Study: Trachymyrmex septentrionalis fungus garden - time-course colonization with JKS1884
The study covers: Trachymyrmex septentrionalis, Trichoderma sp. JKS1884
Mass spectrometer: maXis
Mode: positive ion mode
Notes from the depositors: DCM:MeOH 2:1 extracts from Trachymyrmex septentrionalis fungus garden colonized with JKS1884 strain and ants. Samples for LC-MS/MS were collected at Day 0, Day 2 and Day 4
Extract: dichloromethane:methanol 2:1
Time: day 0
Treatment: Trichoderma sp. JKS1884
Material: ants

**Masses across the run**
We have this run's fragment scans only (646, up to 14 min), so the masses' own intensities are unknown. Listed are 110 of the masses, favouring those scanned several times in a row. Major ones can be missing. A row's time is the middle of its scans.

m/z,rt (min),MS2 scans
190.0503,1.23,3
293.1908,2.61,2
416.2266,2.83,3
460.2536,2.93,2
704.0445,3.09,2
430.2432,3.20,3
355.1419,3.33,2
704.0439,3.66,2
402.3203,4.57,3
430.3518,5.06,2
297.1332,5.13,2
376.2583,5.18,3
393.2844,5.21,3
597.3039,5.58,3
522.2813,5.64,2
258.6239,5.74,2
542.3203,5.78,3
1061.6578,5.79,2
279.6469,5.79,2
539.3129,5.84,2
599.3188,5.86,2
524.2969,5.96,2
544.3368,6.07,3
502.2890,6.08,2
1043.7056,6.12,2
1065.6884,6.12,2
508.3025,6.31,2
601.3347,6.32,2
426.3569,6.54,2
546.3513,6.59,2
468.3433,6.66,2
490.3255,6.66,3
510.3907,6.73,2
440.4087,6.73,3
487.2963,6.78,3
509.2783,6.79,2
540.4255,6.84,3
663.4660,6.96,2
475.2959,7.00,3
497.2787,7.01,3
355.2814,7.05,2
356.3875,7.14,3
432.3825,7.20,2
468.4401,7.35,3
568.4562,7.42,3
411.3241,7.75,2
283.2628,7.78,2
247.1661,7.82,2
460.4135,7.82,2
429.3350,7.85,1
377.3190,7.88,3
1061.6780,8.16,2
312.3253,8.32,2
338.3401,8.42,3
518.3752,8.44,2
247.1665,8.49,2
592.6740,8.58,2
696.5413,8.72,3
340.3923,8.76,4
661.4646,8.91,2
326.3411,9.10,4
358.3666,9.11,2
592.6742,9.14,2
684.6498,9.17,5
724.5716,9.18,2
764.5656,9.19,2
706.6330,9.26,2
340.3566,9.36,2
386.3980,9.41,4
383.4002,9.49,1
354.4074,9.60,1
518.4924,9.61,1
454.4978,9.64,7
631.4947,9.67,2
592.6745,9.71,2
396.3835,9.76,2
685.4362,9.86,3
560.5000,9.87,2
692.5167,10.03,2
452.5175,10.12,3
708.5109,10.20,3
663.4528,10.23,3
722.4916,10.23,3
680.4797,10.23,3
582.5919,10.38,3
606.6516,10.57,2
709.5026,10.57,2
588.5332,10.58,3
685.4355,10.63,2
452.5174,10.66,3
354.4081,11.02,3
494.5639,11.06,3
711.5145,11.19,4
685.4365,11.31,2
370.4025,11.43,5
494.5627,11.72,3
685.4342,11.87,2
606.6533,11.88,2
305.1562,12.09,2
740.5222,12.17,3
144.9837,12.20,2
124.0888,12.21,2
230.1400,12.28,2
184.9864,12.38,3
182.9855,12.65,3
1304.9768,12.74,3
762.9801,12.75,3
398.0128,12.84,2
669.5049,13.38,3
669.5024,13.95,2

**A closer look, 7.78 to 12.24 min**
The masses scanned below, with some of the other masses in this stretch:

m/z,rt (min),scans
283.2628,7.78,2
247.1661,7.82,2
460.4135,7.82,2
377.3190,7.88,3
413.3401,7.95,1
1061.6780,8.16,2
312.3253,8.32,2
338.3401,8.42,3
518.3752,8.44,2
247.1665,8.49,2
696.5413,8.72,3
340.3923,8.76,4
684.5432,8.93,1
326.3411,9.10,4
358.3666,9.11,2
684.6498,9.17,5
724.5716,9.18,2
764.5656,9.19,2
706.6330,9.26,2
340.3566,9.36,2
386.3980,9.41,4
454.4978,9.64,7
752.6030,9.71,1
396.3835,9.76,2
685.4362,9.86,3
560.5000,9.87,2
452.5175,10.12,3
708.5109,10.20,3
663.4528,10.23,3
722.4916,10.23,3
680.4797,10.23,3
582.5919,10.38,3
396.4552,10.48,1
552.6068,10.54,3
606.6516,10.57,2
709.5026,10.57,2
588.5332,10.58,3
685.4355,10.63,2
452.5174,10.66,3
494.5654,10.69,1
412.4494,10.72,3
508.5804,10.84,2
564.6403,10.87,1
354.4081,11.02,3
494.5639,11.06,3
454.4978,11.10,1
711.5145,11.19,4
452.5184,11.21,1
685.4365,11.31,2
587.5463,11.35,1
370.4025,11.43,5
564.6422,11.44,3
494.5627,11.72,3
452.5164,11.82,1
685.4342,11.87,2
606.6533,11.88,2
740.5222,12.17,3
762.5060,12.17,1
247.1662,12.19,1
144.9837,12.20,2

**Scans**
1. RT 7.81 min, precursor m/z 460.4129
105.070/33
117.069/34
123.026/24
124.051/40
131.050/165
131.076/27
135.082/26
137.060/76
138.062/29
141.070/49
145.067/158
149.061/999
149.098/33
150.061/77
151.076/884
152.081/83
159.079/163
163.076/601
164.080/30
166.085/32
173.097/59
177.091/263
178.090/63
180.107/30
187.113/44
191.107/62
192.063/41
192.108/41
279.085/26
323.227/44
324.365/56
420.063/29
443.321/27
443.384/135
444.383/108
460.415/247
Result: Ion C30H54NO2+, likely [M+H]+ of C30H53NO2; structure open.
Peak formulas, by exact mass: 460.415 = precursor; 444.383 = C29H50NO2+ (loss of CH4); 324.365 = C22H46N+ (loss of C8H8O2); 191.107 = C12H15O2+; 187.113 = C13H15O+; 177.091 = C11H13O2+; 173.097 = C12H13O+; 163.076 = C10H11O2+; 151.076 = C9H11O2+; 149.061 = C9H9O2+; 141.070 = C11H9+; 137.060 = C8H9O2+; 131.050 = C9H7O+
Structure candidates for C30H53NO2 [M+H]+, most likely first: CCCCCCCCCCCCCCCCCCCCCC1NCCc2cc(O)c(O)cc21 (in silico), p=19%; none of these, p=81%

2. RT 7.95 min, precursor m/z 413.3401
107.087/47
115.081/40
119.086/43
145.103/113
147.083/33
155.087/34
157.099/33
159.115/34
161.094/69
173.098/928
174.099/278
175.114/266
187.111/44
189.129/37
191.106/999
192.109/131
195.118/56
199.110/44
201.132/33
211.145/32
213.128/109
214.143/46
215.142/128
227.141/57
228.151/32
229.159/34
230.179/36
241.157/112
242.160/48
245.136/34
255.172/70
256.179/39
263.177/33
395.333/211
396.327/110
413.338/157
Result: Tentative composition C28H45O2+. This ion alone may not settle the call. Some main peaks are unassigned, so the spectrum may be mixed.

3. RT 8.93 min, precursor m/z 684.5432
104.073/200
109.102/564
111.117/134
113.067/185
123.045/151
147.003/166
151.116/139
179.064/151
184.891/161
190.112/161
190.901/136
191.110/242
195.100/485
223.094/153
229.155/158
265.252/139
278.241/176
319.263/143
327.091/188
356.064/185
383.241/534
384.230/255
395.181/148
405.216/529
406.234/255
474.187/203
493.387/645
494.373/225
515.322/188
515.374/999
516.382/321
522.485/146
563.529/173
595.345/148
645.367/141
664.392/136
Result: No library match. No confident formula. Fragments with one fitting formula: 123.045 C7H7O2+, 111.117 C8H15+, 109.102 C8H13+.

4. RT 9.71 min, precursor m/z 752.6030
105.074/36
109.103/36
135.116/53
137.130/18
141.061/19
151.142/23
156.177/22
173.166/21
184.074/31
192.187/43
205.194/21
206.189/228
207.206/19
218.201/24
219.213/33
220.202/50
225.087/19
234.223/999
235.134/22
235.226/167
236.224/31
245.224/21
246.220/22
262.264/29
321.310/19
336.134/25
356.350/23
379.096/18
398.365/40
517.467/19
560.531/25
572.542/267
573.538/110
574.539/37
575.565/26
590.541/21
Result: Lipid HexCer 38:3;O2 (C44H81NO8, [M+H]+); chains and positions are not fixed.
Peak formulas, by exact mass: 572.542 = C38H70NO2+ (loss of C6H12O6); 398.365 = C24H48NO3+; 234.223 = C16H28N+

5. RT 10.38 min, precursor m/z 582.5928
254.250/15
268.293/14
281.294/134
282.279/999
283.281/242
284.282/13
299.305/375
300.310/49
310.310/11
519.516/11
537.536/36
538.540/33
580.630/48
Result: [M+NH4]+ of C36H72N2O2; a weak lead is N-[2-(hexadecanoylamino)ethyl]octadecanamide, CCCCCCCCCCCCCCCCCC(=O)NCCNC(=O)CCCCCCCCCCCCCCC or something close to it. A better scan would help confirm this.
Peak formulas, by exact mass: 282.279 = C18H36NO+

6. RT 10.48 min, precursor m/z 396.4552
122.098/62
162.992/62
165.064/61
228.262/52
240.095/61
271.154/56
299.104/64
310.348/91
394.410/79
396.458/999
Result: Tentative composition C27H58N+.

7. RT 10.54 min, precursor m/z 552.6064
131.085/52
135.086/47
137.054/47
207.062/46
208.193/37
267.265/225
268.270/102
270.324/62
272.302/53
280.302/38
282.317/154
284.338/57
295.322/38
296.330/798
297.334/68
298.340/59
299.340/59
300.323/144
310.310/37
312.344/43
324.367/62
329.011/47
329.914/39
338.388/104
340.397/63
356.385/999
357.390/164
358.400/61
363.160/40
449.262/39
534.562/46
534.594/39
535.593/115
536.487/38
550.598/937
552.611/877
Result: Tentative composition C37H78NO+. A better scan would help confirm this.

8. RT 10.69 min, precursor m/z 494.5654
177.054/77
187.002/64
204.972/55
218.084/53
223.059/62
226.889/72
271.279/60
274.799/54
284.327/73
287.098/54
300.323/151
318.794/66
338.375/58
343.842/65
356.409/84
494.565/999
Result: Tentative composition C34H72N+. A better scan would help confirm this.

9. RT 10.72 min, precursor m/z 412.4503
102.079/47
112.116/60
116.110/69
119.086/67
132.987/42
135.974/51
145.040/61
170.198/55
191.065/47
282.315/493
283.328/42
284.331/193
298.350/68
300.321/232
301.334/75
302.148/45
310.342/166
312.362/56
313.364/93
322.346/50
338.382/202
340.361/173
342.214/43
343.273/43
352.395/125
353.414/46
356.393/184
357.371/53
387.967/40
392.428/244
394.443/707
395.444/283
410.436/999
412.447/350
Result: Tentative composition C27H58NO+.

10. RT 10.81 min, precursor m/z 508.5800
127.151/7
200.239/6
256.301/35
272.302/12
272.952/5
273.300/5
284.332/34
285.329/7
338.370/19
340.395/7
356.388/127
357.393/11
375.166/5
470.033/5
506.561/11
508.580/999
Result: Tentative composition C35H74N+. A better scan would help confirm this.

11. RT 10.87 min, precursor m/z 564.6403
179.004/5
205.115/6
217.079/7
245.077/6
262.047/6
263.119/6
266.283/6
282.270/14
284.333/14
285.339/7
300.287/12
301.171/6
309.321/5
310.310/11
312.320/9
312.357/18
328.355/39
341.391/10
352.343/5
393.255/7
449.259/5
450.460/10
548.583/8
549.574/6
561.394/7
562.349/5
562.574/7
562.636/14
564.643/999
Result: The ion is C39H82N+. A better scan would help confirm this.

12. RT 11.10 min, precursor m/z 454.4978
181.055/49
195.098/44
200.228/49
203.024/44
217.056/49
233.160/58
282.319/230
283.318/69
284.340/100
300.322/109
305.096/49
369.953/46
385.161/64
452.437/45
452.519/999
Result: Tentative composition C30H64NO+. A better scan would help confirm this. Some main peaks are unassigned, so the spectrum may be mixed.

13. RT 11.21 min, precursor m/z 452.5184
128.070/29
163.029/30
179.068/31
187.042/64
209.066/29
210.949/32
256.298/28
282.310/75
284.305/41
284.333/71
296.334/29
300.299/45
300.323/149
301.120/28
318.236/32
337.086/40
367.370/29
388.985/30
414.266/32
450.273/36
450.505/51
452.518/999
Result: Tentative composition C31H66N+. A better scan would help confirm this.

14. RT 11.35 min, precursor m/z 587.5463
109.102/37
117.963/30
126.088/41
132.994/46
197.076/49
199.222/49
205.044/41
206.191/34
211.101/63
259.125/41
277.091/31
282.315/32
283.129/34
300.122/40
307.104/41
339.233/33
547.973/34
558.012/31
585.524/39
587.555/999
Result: Tentative composition C36H72N2NaO2+. This ion alone may not settle the call.

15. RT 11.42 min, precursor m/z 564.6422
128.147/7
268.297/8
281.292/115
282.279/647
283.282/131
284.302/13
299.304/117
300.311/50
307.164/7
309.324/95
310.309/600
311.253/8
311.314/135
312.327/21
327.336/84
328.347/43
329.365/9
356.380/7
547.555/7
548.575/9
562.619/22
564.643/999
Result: Tentative composition C39H82N+. A better scan would help confirm this. Some main peaks are unassigned, so the spectrum may be mixed.

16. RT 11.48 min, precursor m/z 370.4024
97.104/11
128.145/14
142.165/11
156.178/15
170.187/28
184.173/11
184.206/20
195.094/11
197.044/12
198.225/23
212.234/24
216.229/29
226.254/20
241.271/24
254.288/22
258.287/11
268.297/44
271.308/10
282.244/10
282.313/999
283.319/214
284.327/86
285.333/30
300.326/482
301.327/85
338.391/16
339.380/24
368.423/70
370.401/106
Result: Tentative composition C24H52NO+. A better scan would help confirm this.

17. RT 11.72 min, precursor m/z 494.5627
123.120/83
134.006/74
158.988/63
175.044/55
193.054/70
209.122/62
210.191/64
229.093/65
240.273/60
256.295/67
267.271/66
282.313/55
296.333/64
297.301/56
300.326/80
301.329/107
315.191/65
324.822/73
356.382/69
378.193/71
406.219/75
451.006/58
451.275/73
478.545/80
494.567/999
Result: Tentative composition C34H72N+. A better scan would help confirm this.

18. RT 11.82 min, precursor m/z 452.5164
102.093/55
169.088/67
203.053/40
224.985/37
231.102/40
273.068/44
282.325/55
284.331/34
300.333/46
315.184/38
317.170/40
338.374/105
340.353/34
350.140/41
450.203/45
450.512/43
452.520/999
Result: Tentative composition C31H66N+. A better scan would help confirm this.

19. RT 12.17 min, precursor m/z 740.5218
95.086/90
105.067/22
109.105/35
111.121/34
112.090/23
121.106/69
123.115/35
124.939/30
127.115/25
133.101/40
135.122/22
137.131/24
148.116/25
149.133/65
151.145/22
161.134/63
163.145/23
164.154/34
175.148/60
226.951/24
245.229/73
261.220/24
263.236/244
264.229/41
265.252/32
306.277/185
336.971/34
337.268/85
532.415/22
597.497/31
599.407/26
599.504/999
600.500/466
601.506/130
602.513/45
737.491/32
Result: Lipid: PE 36:4 (C41H74NO8P, [M+H]+).
Peak formulas, by exact mass: 600.500 = C38H66NO4+ (loss of C3H9O4P); 599.504 = C39H67O4+ (loss of C2H8NO4P); 245.229 = C18H29+; 161.134 = C12H17+; 149.133 = C11H17+; 95.086 = C7H11+

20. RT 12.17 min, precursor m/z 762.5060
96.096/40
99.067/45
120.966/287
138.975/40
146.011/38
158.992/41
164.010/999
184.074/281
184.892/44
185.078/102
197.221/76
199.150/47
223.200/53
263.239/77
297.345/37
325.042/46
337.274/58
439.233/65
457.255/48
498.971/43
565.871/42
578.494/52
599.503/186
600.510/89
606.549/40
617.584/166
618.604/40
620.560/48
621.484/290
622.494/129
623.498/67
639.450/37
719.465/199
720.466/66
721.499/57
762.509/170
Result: Appears at about the same time as scan 19, and the two masses fit one molecule, C41H74NO8P, as [M+H]+ there and [M+Na]+ here. So this ion is probably C41H74NNaO8P+.
Peak formulas, by exact mass: 762.509 = precursor; 719.465 = C39H69NaO8P+ (loss of C2H5N); 622.494 = C35H70NNaO4P+ (loss of C6H4O4); 263.239 = C18H31O+; 199.150 = C15H19+; 164.010 = C2H8NNaO4P+

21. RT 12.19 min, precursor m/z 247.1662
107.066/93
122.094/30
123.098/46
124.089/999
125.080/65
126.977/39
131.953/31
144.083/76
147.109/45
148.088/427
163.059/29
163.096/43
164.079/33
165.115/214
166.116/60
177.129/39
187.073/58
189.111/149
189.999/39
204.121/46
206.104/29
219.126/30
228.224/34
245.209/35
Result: Tentative composition C12H19N6+. This ion alone may not settle the call. Some main peaks are unassigned, so the spectrum may be mixed.

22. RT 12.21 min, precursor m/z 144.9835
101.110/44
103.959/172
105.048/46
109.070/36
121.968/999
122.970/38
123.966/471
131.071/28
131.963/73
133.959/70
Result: Tentative composition C5H2N2NaS+. The call may need more than this one scan. Some main peaks are unassigned, so the spectrum may be mixed.

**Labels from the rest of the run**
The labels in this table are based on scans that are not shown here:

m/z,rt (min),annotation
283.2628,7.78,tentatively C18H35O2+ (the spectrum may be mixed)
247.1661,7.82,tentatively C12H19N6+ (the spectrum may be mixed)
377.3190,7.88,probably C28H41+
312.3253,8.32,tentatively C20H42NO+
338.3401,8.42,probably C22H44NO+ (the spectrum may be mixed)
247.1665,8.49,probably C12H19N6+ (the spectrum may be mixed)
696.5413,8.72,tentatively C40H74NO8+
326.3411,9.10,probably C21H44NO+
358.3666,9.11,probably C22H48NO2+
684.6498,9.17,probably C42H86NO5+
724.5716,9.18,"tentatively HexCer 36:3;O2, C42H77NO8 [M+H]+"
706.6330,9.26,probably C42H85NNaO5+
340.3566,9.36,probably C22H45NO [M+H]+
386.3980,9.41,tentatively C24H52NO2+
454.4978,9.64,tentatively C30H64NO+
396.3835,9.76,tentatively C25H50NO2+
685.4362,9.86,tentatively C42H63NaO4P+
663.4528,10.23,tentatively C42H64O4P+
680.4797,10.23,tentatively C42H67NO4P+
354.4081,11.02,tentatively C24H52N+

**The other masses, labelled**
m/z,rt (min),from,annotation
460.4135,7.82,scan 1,probably C30H53NO2 [M+H]+
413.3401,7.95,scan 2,tentatively C28H45O2+ (the spectrum may be mixed)
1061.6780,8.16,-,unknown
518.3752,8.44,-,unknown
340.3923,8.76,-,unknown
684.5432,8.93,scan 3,unknown
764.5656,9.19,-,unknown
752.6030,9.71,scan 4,"HexCer 38:3;O2, C44H81NO8 [M+H]+"
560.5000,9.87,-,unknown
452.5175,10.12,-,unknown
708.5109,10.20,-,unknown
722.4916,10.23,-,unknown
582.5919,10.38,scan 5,"tentatively N-[2-(hexadecanoylamino)ethyl]octadecanamide or an isomer, C36H72N2O2 [M+NH4]+, usually a lab contaminant"
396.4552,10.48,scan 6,tentatively C27H58N+
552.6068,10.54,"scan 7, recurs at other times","tentatively C37H78NO+ (perhaps background, or a peak's tail)"
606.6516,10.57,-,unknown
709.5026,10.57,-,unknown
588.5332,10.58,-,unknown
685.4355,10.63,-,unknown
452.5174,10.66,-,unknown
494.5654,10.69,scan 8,tentatively C34H72N+
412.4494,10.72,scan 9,tentatively C27H58NO+
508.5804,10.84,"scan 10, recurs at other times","tentatively C35H74N+ (perhaps background, or a peak's tail)"
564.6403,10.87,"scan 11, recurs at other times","probably C39H82N+ (perhaps background, or a peak's tail)"
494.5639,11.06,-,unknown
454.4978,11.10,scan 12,tentatively C30H64NO+ (the spectrum may be mixed)
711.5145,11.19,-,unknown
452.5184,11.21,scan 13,tentatively C31H66N+
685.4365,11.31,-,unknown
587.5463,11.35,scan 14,tentatively C36H72N2NaO2+
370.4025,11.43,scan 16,tentatively C24H52NO+
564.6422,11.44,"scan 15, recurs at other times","tentatively C39H82N+ (the spectrum may be mixed) (perhaps background, or a peak's tail)"
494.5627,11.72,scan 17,tentatively C34H72N+
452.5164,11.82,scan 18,tentatively C31H66N+
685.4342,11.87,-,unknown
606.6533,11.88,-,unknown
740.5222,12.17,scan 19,"PE 36:4, C41H74NO8P [M+H]+"
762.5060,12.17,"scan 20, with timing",probably [M+Na]+ of the molecule that gives 740.5222 (PE 36:4)
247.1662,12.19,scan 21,tentatively C12H19N6+ (the spectrum may be mixed)
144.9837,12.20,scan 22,tentatively C5H2N2NaS+ (the spectrum may be mixed)

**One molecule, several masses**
- At 12.17 min, 2 masses probably come from one molecule, PE 36:4 (C41H74NO8P): 740.5222 [M+H]+ and 762.5060 [M+Na]+.